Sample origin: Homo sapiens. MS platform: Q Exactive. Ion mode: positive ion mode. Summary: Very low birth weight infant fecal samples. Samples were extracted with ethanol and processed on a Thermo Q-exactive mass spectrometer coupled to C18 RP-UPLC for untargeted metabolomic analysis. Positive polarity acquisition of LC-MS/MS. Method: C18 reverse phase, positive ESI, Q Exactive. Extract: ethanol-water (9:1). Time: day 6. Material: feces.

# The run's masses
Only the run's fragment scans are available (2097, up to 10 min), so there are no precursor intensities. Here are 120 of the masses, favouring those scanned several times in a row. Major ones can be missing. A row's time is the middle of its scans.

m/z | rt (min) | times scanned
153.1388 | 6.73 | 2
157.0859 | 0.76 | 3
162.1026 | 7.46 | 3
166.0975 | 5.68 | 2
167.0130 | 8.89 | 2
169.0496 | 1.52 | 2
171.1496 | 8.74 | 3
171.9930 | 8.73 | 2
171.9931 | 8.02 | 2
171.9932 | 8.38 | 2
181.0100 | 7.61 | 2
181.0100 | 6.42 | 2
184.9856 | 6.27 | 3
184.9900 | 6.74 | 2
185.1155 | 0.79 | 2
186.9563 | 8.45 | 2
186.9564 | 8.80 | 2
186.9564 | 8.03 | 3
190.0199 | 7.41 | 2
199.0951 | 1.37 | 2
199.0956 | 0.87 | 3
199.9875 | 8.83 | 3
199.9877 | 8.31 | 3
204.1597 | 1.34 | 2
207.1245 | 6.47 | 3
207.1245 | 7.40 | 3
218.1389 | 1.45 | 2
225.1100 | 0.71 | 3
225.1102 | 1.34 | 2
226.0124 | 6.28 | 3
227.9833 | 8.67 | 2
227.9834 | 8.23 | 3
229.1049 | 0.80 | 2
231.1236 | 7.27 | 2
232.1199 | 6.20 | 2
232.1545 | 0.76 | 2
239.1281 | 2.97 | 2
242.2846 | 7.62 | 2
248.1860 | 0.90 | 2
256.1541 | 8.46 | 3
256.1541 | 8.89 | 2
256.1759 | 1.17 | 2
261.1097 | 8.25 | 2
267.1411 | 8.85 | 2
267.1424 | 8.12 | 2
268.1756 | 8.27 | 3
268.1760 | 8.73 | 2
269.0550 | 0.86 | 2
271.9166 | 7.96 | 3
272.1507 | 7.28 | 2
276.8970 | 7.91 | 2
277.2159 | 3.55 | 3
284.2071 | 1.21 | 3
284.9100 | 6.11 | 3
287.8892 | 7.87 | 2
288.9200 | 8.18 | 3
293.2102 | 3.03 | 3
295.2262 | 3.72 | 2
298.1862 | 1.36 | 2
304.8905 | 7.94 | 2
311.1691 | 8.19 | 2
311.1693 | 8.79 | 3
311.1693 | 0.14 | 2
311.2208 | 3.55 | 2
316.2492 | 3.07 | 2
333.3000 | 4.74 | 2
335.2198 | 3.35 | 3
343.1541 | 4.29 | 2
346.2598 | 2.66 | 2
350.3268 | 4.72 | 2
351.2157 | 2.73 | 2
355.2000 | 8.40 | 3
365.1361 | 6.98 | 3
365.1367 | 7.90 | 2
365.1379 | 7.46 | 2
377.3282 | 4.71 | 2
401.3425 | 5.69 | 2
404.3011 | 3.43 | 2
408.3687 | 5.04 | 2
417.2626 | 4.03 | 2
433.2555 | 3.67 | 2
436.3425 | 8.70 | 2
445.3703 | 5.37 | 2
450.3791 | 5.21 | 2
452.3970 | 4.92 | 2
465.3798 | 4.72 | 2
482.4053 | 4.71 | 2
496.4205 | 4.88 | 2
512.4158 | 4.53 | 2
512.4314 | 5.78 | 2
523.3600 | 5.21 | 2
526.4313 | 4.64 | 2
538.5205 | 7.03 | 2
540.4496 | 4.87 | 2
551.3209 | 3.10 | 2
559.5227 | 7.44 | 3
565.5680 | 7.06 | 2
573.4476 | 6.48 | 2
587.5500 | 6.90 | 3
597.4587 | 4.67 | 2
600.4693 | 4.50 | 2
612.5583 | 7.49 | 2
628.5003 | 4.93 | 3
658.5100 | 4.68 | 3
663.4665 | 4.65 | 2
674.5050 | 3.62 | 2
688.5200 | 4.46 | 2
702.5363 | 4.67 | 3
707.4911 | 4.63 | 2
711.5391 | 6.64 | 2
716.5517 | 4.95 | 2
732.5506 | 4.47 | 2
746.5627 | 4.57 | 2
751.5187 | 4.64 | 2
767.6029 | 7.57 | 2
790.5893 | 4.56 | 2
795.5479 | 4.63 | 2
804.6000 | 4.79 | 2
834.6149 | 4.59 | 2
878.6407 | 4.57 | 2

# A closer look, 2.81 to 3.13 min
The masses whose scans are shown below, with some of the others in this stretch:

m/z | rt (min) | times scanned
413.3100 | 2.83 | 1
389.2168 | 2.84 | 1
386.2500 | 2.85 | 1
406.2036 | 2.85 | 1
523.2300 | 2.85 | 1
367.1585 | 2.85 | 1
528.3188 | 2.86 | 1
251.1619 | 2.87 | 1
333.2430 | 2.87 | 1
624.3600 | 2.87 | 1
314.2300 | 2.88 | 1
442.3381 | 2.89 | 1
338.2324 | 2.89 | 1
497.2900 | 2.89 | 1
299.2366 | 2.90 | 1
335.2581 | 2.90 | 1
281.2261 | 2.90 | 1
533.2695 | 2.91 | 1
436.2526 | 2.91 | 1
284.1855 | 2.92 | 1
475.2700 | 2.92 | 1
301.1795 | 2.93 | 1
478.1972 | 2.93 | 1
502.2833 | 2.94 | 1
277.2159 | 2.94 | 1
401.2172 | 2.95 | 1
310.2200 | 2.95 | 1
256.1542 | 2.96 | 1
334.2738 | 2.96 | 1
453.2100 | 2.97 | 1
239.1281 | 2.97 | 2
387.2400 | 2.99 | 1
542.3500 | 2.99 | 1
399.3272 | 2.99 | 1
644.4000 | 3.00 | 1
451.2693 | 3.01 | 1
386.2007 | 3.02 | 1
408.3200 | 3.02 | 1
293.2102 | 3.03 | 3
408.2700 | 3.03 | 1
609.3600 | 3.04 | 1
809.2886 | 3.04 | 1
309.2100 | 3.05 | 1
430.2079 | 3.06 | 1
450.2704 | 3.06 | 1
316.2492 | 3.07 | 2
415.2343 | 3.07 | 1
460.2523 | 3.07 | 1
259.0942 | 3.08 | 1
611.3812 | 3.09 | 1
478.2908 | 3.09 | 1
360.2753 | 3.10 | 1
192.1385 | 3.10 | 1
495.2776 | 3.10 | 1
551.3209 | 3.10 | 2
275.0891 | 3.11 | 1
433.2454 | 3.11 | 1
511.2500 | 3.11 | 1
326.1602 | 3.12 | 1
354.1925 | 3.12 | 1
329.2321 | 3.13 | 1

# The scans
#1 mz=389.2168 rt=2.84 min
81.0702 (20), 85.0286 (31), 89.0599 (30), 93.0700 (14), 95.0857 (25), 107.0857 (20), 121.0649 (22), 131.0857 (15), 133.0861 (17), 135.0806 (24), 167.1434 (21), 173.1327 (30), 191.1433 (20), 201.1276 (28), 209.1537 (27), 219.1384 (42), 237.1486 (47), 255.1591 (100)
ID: Ion C19H33O8+, likely [M+H]+ of C19H32O8; structure open. Confidence 0.96.
Peak assignments: 255.1591: C14H23O4+ | 237.1486: C14H21O3+ | 209.1537: C13H21O2+ | 201.1276: C14H17O+ | 191.1433: C13H19O+ | 173.1327: C13H17+ | 167.1434: C11H19O+ | 135.0806: C9H11O+ | 131.0857: C10H11+ | 121.0649: C8H9O+ | 107.0857: C8H11+ | 95.0857: C7H11+ | 93.0700: C7H9+ | 89.0599: C4H9O2+ | 85.0286: C4H5O2+ | 81.0702: C6H9+

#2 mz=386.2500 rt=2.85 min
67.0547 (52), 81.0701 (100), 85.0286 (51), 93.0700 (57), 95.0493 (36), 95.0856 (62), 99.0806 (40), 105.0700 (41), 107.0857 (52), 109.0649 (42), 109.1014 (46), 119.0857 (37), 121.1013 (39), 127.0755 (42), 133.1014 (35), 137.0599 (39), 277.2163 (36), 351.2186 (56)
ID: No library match. Formula: undetermined. By mass alone: 121.1013 C9H13+, 119.0857 C9H11+, 109.1014 C8H13+, 107.0857 C8H11+, 105.0700 C8H9+, 95.0856 C7H11+, 93.0700 C7H9+, 85.0286 C4H5O2+, 81.0701 C6H9+, 67.0547 C5H7+.

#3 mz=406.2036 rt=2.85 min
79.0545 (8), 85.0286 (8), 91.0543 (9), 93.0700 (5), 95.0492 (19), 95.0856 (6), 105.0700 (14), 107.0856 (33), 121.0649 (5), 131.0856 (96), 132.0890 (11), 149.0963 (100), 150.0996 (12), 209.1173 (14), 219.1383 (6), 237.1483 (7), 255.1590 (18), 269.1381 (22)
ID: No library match. Formula: undetermined. By mass alone: 131.0856 C10H11+, 107.0856 C8H11+, 105.0700 C8H9+, 95.0856 C7H11+, 93.0700 C7H9+, 91.0543 C7H7+, 85.0286 C4H5O2+, 79.0545 C6H7+.

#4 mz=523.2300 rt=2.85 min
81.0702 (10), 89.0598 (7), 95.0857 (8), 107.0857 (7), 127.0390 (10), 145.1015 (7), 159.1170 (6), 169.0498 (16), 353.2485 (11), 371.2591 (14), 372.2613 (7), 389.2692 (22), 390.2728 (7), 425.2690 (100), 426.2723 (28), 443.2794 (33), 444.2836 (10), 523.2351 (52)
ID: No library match. Formula: undetermined. By mass alone: 159.1170 C12H15+, 145.1015 C11H13+, 107.0857 C8H11+, 95.0857 C7H11+, 89.0598 C4H9O2+, 81.0702 C6H9+.

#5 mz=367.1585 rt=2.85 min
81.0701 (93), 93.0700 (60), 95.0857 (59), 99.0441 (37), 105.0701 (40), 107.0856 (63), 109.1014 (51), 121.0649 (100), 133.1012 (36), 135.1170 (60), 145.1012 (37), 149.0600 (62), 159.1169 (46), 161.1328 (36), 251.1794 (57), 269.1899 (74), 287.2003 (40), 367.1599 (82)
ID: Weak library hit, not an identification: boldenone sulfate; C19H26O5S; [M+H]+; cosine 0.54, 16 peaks. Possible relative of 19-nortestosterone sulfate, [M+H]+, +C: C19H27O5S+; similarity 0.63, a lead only. Formula candidates: C19H27O5S+, score 0.14. Mass differences fit SO3 to 287.2003. By mass alone: 161.1328 C12H17+, 159.1169 C12H15+, 145.1012 C11H13+, 135.1170 C10H15+, 109.1014 C8H13+, 107.0856 C8H11+, 105.0701 C8H9+, 95.0857 C7H11+, 93.0700 C7H9+, 81.0701 C6H9+.

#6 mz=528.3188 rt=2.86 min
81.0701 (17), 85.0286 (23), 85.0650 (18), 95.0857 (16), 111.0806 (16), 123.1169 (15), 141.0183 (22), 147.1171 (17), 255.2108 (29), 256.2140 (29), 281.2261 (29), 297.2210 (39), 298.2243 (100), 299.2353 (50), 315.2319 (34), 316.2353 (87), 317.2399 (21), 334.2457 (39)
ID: Ion C27H46NO9+, likely [M+NH4]+ of C27H42O9; structure open. A better scan would help confirm this. Confidence 0.76.
Peak assignments: 315.2319: C21H31O2+ | 299.2353: C21H31O+ | 281.2261: C21H29+ | 255.2108: C19H27+ | 147.1171: C11H15+ | 141.0183: C6H5O4+ | 123.1169: C9H15+ | 111.0806: C7H11O+ | 95.0857: C7H11+ | 85.0650: C5H9O+ | 85.0286: C4H5O2+ | 81.0701: C6H9+

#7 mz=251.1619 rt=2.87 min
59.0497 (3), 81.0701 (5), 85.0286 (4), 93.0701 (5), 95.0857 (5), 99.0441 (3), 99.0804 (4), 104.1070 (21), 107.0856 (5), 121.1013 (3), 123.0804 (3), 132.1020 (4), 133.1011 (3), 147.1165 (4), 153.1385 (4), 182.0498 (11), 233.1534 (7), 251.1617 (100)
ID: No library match. Formula: undetermined. By mass alone: 147.1165 C11H15+, 104.1070 C5H14NO+, 95.0857 C7H11+, 85.0286 C4H5O2+, 81.0701 C6H9+, 59.0497 C3H7O+.

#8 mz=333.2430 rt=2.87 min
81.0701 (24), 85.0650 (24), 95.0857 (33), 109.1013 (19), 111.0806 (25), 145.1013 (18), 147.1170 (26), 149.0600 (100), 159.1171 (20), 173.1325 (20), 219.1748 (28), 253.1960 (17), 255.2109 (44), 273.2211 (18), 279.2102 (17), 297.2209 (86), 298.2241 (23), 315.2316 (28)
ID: Composition C21H33O3+; not identified further. Confidence 1.00. Likely class: Steroids and steroid derivatives.
Peak assignments: 315.2316: C21H31O2+ loss of H2O | 297.2209: C21H29O+ loss of 2 H2O | 279.2102: C21H27+ loss of 3 H2O | 273.2211: C19H29O+ loss of C2H4O2 | 255.2109: C19H27+ loss of C2H6O3 | 253.1960: C19H25+ | 219.1748: C15H23O+ | 173.1325: C13H17+ | 159.1171: C12H15+ | 149.0600: C9H9O2+ | 147.1170: C11H15+ | 145.1013: C11H13+ | 111.0806: C7H11O+ | 109.1013: C8H13+ | 95.0857: C7H11+ | 85.0650: C5H9O+ | 81.0701: C6H9+

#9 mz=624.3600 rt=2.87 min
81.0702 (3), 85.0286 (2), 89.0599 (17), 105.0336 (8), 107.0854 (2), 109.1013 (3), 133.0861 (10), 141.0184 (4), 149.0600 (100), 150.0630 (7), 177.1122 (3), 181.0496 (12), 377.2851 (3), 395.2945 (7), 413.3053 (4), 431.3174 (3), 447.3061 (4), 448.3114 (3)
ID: Ion C29H54NO13+, likely [M+NH4]+ of C29H50O13; structure open. Confidence 0.93.
Candidates for C29H50O13 [M+NH4]+, with the chance of each: 0.21 O=C(OCCOCCOCCOCCOCCOCCOCCOCCOCCOCCOCCO)c1ccccc1 (in silico) | 0.79 other
Peak assignments: 413.3053: C27H41O3+ | 395.2945: C27H39O2+ | 181.0496: C9H9O4+ | 149.0600: C9H9O2+ | 105.0336: C7H5O+ | 89.0599: C4H9O2+

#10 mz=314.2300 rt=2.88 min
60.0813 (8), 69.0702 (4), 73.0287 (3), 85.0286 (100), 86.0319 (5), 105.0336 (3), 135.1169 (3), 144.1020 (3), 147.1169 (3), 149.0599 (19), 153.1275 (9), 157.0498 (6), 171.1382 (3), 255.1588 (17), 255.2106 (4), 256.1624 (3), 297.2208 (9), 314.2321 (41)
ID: Best ion formula, uncertain: C17H32NO4+. Confidence 0.79.
Peak assignments: 314.2321: C17H32NO4+ precursor | 255.1588: C14H23O4+ loss of C3H9N | 157.0498: C7H9O4+ | 153.1275: C10H17O+ | 149.0599: C9H9O2+ | 85.0286: C4H5O2+ | 69.0702: C5H9+ | 60.0813: C3H10N+

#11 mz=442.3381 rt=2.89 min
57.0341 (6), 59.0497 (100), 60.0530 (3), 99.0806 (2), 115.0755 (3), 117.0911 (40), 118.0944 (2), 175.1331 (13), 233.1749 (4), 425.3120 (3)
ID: Likely PPG (7), CC(O)COC(C)COC(C)COC(C)COC(C)COC(C)COC(C)CO (C21H44O8, [M+NH4]+). Confidence 0.86. Likely class: Organooxygen compounds.
Candidates for C21H44O8 [M+NH4]+, with the chance of each: 0.86 PPG (7), CC(O)COC(C)COC(C)COC(C)COC(C)COC(C)COC(C)CO | 0.03 CC(O)COCC(C)OCC(C)OCC(C)OCC(C)OCC(C)OCC(C)O | 0.11 other
Peak assignments: 233.1749: C12H25O4+ | 175.1331: C9H19O3+ | 117.0911: C6H13O2+ | 59.0497: C3H7O+ | 57.0341: C3H5O+

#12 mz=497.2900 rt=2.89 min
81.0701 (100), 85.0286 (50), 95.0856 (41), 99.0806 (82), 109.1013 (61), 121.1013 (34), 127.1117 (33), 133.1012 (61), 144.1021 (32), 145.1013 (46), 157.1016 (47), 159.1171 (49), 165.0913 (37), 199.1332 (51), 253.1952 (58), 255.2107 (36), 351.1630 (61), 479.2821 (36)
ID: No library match. Formula: undetermined. By mass alone: 159.1171 C12H15+, 157.1016 C12H13+, 145.1013 C11H13+, 121.1013 C9H13+, 109.1013 C8H13+, 95.0856 C7H11+, 85.0286 C4H5O2+, 81.0701 C6H9+.

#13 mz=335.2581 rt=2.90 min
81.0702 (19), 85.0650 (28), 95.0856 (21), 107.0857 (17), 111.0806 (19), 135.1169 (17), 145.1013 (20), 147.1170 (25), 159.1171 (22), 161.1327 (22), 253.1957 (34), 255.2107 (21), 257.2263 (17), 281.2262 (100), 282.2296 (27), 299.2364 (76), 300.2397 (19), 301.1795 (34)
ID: Ion C21H35O3+, likely [M+H]+ of C21H34O3; structure open. Confidence 0.85. Likely class: Steroids and steroid derivatives.
Candidates for C21H34O3 [M+H]+, with the chance of each: 0.17 CC(=O)C1CCC2C3CC(O)C4CC(O)CCC4(C)C3CCC12C | 0.15 5alpha-pregnan-3alpha,11beta-diol-20-one, CC(=O)C1CCC2C3CCC4CC(O)CCC4(C)C3C(O)CC12C | 0.12 CC(=O)C1(O)CCC2C3CCC4CC(O)CCC4(C)C3CCC21C | 0.09 3alpha,12alpha-Dihydroxy-5beta-pregnan-20-one, CC(=O)C1CCC2C3CCC4CC(O)CCC4(C)C3CC(O)C12C | 0.04 CC(=O)C1CC(O)C2C3CCC4CCCCC4(C)C3CC(O)C12C | 0.43 other
Peak assignments: 299.2364: C21H31O+ loss of 2 H2O | 281.2262: C21H29+ loss of 3 H2O | 257.2263: C19H29+ loss of C2H6O3 | 255.2107: C19H27+ | 253.1957: C19H25+ | 161.1327: C12H17+ | 159.1171: C12H15+ | 147.1170: C11H15+ | 145.1013: C11H13+ | 135.1169: C10H15+ | 111.0806: C7H11O+ | 107.0857: C8H11+ | 95.0856: C7H11+ | 85.0650: C5H9O+ | 81.0702: C6H9+

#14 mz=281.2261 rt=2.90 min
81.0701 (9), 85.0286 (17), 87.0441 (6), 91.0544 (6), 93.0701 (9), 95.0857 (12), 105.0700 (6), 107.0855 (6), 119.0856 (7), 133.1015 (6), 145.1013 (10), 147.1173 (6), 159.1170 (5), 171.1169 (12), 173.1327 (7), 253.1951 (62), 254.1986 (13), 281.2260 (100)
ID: Best ion formula, uncertain: C21H29+. Confidence 0.74.
Peak assignments: 281.2260: C21H29+ precursor | 253.1951: C19H25+ loss of C2H4 | 173.1327: C13H17+ | 171.1169: C13H15+ | 159.1170: C12H15+ | 147.1173: C11H15+ | 145.1013: C11H13+ | 119.0856: C9H11+ | 107.0855: C8H11+ | 105.0700: C8H9+ | 95.0857: C7H11+ | 93.0701: C7H9+ | 91.0544: C7H7+ | 81.0701: C6H9+

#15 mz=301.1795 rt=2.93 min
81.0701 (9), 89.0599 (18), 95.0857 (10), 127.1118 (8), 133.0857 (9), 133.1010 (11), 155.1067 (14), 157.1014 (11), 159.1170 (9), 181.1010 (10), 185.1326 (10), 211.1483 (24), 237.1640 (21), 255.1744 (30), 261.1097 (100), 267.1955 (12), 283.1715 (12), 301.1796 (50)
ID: Composition C19H25O3+; not identified further. Confidence 0.94.
Peak assignments: 301.1796: C19H25O3+ precursor | 255.1744: C18H23O+ loss of CH2O2 | 237.1640: C18H21+ loss of CH2O2 + H2O | 211.1483: C16H19+ loss of C3H6O3 | 185.1326: C14H17+ | 181.1010: C14H13+ | 159.1170: C12H15+ | 157.1014: C12H13+ | 155.1067: C9H15O2+ | 127.1118: C8H15O+ | 95.0857: C7H11+ | 81.0701: C6H9+

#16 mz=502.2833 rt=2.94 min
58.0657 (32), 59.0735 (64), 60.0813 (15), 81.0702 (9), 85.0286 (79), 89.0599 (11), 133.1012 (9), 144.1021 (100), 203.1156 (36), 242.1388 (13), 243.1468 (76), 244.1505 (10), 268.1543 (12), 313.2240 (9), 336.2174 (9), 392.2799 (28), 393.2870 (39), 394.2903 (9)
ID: Best ion formula, uncertain: C28H40NO7+. The call may need more than this one scan. Confidence 0.52.
Peak assignments: 336.2174: C19H30NO4+ | 268.1543: C14H22NO4+ | 242.1388: C12H20NO4+ | 85.0286: C4H5O2+ | 81.0702: C6H9+

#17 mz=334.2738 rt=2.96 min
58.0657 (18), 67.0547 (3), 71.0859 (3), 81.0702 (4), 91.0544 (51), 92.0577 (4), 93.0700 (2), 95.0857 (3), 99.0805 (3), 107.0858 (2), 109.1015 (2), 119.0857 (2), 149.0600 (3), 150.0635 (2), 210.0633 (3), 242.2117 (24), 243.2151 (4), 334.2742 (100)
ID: Ion C21H36NO2+, likely [M]+ of C21H36NO2; structure open. Confidence 0.90.
Candidates for C21H36NO2 [M]+, with the chance of each: 0.22 C[N+](C)(CCCCCCCCCCCC(=O)O)Cc1ccccc1 (in silico) | 0.78 other
Peak assignments: 334.2742: C21H36NO2+ precursor | 242.2117: C14H28NO2+ loss of C7H8 | 149.0600: C9H9O2+ | 119.0857: C9H11+ | 109.1015: C8H13+ | 99.0805: C6H11O+ | 95.0857: C7H11+ | 93.0700: C7H9+ | 91.0544: C7H7+ | 81.0702: C6H9+ | 71.0859: C5H11+ | 67.0547: C5H7+ | 58.0657: C3H8N+

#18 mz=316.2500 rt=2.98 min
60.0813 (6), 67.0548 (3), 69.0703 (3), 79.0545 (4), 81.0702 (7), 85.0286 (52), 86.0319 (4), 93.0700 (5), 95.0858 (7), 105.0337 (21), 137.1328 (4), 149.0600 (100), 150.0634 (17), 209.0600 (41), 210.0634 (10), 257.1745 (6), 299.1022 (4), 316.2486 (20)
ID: acylcarnitine; CAR 10:0; C17H33NO4; [M+H]+. Branching and the place of the chain on the backbone are not determined.
Peak assignments: 316.2486: C17H34NO4+ precursor | 257.1745: C14H25O4+ loss of C3H9N | 149.0600: C9H9O2+ | 105.0337: C7H5O+ | 95.0858: C7H11+ | 93.0700: C7H9+ | 85.0286: C4H5O2+ | 81.0702: C6H9+ | 60.0813: C3H10N+

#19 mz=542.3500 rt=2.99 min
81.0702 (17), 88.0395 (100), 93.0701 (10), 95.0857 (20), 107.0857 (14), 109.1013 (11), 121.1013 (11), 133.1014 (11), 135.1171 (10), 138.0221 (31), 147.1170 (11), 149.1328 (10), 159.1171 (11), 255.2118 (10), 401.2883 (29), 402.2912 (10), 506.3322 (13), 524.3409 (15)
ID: Ion C29H52NO6S+, likely [M+H]+ of C29H51NO6S; structure open. Confidence 0.95. Likely class: Steroids and steroid derivatives.
Peak assignments: 524.3409: C29H50NO5S+ loss of H2O | 506.3322: C29H48NO4S+ loss of 2 H2O | 255.2118: C19H27+ | 159.1171: C12H15+ | 149.1328: C11H17+ | 147.1170: C11H15+ | 138.0221: C3H8NO3S+ | 135.1171: C10H15+ | 121.1013: C9H13+ | 109.1013: C8H13+ | 107.0857: C8H11+ | 95.0857: C7H11+ | 93.0701: C7H9+ | 88.0395: C3H6NO2+ | 81.0702: C6H9+

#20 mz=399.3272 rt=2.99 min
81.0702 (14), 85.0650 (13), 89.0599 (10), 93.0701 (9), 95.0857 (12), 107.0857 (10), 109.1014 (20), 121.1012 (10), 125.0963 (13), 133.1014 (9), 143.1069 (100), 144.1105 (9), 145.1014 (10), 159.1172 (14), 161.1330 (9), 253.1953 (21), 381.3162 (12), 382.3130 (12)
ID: Composition C27H43O2+; not identified further. Confidence 1.00. Likely class: Steroids and steroid derivatives.
Peak assignments: 381.3162: C27H41O+ loss of H2O | 253.1953: C19H25+ | 161.1330: C12H17+ | 159.1172: C12H15+ | 145.1014: C11H13+ | 143.1069: C8H15O2+ | 125.0963: C8H13O+ | 121.1012: C9H13+ | 109.1014: C8H13+ | 107.0857: C8H11+ | 95.0857: C7H11+ | 93.0701: C7H9+ | 85.0650: C5H9O+ | 81.0702: C6H9+

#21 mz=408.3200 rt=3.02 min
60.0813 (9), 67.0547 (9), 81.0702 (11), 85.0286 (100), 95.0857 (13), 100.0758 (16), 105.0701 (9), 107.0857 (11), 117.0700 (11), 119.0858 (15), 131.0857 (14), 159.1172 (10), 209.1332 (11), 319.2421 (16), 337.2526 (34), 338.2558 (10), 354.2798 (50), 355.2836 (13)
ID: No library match. Formula: undetermined. By mass alone: 159.1172 C12H15+, 131.0857 C10H11+, 119.0858 C9H11+, 117.0700 C9H9+, 107.0857 C8H11+, 105.0701 C8H9+, 95.0857 C7H11+, 85.0286 C4H5O2+, 81.0702 C6H9+, 67.0547 C5H7+, 60.0813 C3H10N+.

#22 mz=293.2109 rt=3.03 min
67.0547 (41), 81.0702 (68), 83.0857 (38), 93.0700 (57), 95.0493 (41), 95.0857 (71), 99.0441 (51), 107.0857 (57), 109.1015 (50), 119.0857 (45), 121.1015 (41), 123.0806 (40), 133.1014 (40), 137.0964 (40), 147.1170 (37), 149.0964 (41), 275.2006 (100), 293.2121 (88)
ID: Composition C18H29O3+; not identified further. Confidence 1.00. Likely class: Fatty Acyls.
Peak assignments: 293.2121: C18H29O3+ precursor | 275.2006: C18H27O2+ loss of H2O | 149.0964: C10H13O+ | 147.1170: C11H15+ | 137.0964: C9H13O+ | 123.0806: C8H11O+ | 121.1015: C9H13+ | 119.0857: C9H11+ | 109.1015: C8H13+ | 107.0857: C8H11+ | 99.0441: C5H7O2+ | 95.0857: C7H11+ | 95.0493: C6H7O+ | 93.0700: C7H9+ | 83.0857: C6H11+ | 81.0702: C6H9+ | 67.0547: C5H7+

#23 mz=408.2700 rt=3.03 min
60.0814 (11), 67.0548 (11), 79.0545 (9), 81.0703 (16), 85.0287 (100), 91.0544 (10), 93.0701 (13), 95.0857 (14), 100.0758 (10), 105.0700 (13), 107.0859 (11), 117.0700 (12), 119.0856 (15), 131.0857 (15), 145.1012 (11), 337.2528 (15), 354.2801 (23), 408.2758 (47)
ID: Best ion formula, uncertain: C21H39NNaO5+. This ion alone may not settle the call. Confidence 0.53.
Peak assignments: 408.2758: C21H39NNaO5+ precursor | 145.1012: C11H13+ | 131.0857: C10H11+ | 119.0856: C9H11+ | 117.0700: C9H9+ | 107.0859: C8H11+ | 105.0700: C8H9+ | 100.0758: C5H10NO+ | 95.0857: C7H11+ | 93.0701: C7H9+ | 91.0544: C7H7+ | 85.0287: C4H5O2+ | 81.0703: C6H9+ | 79.0545: C6H7+ | 67.0548: C5H7+ | 60.0814: C3H10N+

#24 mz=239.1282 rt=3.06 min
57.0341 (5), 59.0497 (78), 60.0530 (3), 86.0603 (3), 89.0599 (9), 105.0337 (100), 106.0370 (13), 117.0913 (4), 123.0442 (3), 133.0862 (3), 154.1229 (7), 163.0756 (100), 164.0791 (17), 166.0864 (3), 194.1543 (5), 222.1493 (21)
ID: Ion C13H19O4+, likely [M+H]+ of C13H18O4; structure open. Confidence 0.98. Likely class: Benzene and substituted derivatives.
Candidates for C13H18O4 [M+H]+, with the chance of each: 0.10 1-(2-hydroxypropoxy)propan-2-yl benzoate, CC(O)COCC(C)OC(=O)c1ccccc1 | 0.90 other
Peak assignments: 163.0756: C10H11O2+ loss of C3H8O2 | 117.0913: C6H13O2+ | 105.0337: C7H5O+ | 89.0599: C4H9O2+ | 59.0497: C3H7O+ | 57.0341: C3H5O+

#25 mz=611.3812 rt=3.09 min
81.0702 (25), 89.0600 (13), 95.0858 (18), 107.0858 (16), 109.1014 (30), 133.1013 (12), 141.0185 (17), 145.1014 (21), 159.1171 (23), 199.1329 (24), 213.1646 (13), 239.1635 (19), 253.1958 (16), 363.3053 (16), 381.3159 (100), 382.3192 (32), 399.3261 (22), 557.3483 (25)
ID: Composition C33H55O10+; not identified further. Confidence 0.93. Likely class: Steroids and steroid derivatives.
Peak assignments: 557.3483: C33H49O7+ loss of 3 H2O | 399.3261: C27H43O2+ | 381.3159: C27H41O+ | 253.1958: C19H25+ | 239.1635: C14H23O3+ | 213.1646: C16H21+ | 199.1329: C11H19O3+ | 159.1171: C12H15+ | 145.1014: C11H13+ | 141.0185: C6H5O4+ | 109.1014: C8H13+ | 107.0858: C8H11+ | 95.0858: C7H11+ | 89.0600: C4H9O2+ | 81.0702: C6H9+

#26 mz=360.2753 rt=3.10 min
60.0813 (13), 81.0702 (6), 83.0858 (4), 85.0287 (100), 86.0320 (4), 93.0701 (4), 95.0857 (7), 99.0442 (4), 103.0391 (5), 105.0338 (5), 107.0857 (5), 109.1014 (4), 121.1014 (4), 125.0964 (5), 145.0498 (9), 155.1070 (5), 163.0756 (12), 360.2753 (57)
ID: acylcarnitine; CAR 12:0;O; C19H37NO5; [M+H]+. The places of the oxygens and of any double bond are not determined.
Peak assignments: 360.2753: C19H38NO5+ precursor | 163.0756: C10H11O2+ | 155.1070: C9H15O2+ | 145.0498: C6H9O4+ | 125.0964: C8H13O+ | 107.0857: C8H11+ | 105.0338: C7H5O+ | 103.0391: C4H7O3+ | 99.0442: C5H7O2+ | 95.0857: C7H11+ | 93.0701: C7H9+ | 85.0287: C4H5O2+ | 83.0858: C6H11+ | 81.0702: C6H9+ | 60.0813: C3H10N+

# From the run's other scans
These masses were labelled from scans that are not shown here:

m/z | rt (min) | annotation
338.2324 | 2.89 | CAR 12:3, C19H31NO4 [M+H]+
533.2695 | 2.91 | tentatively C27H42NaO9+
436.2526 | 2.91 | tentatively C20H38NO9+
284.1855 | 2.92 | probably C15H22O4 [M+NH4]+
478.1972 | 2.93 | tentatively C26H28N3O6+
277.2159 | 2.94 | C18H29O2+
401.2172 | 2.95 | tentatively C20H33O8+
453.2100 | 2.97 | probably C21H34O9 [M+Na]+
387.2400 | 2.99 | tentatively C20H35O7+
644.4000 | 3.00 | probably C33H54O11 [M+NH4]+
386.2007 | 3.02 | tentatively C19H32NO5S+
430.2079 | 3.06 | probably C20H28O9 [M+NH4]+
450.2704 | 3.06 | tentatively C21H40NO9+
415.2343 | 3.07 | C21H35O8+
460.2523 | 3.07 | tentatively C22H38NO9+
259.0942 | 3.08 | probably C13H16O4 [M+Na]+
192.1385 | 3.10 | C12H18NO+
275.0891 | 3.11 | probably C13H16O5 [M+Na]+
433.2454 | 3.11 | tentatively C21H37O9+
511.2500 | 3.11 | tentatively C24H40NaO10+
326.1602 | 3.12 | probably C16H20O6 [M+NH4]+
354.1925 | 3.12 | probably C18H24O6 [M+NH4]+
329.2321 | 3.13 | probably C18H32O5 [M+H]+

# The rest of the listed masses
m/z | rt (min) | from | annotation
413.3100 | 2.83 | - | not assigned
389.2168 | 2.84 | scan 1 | probably C19H32O8 [M+H]+
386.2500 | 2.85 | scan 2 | not assigned
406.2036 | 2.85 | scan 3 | not assigned
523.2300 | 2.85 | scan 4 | not assigned
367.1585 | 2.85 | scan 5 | not assigned
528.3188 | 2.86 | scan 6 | probably C27H42O9 [M+NH4]+
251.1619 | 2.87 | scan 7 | not assigned
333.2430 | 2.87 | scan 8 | C21H33O3+
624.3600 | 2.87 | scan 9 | probably C29H50O13 [M+NH4]+
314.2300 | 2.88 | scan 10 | tentatively C17H32NO4+
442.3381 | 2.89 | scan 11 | likely PPG (7), C21H44O8 [M+NH4]+, usually a lab contaminant
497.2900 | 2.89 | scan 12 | not assigned
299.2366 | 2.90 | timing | probably [M+H-2H2O]+ of the molecule that gives 335.2581 (C21H34O3)
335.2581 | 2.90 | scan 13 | probably C21H34O3 [M+H]+
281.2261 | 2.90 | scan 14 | tentatively C21H29+
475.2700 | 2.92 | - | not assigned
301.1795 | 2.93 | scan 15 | C19H25O3+
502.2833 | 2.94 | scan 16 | tentatively C28H40NO7+
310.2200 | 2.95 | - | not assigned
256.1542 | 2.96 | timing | probably [M+NH4]+ of the molecule that gives 239.1281 (C13H18O4)
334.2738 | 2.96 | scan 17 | probably C21H36NO2 [M]+
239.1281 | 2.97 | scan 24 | probably C13H18O4 [M+H]+
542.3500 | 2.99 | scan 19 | probably C29H51NO6S [M+H]+
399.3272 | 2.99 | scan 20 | C27H43O2+
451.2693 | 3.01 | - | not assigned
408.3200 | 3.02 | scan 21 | not assigned
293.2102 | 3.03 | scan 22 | C18H29O3+
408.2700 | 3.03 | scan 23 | tentatively C21H39NNaO5+
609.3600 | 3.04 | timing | probably [M+H-H2O]+ of the molecule that gives 644.4000 (C33H54O11)
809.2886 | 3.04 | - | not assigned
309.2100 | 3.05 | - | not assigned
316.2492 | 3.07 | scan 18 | CAR 10:0, C17H33NO4 [M+H]+
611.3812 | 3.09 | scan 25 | C33H55O10+
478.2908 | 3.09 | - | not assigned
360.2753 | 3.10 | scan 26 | CAR 12:0;O, C19H37NO5 [M+H]+
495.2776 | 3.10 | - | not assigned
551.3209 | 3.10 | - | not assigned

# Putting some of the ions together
- At 2.90 min, 2 masses probably come from one molecule, C21H34O3: 335.2581 [M+H]+ and 299.2366 [M+H-2H2O]+.
- At 2.97 min, 2 masses probably come from one molecule, C13H18O4: 239.1281 [M+H]+ and 256.1542 [M+NH4]+.
- At 3.00 min, 2 masses probably come from one molecule, C33H54O11: 644.4000 [M+NH4]+ and 609.3600 [M+H-H2O]+.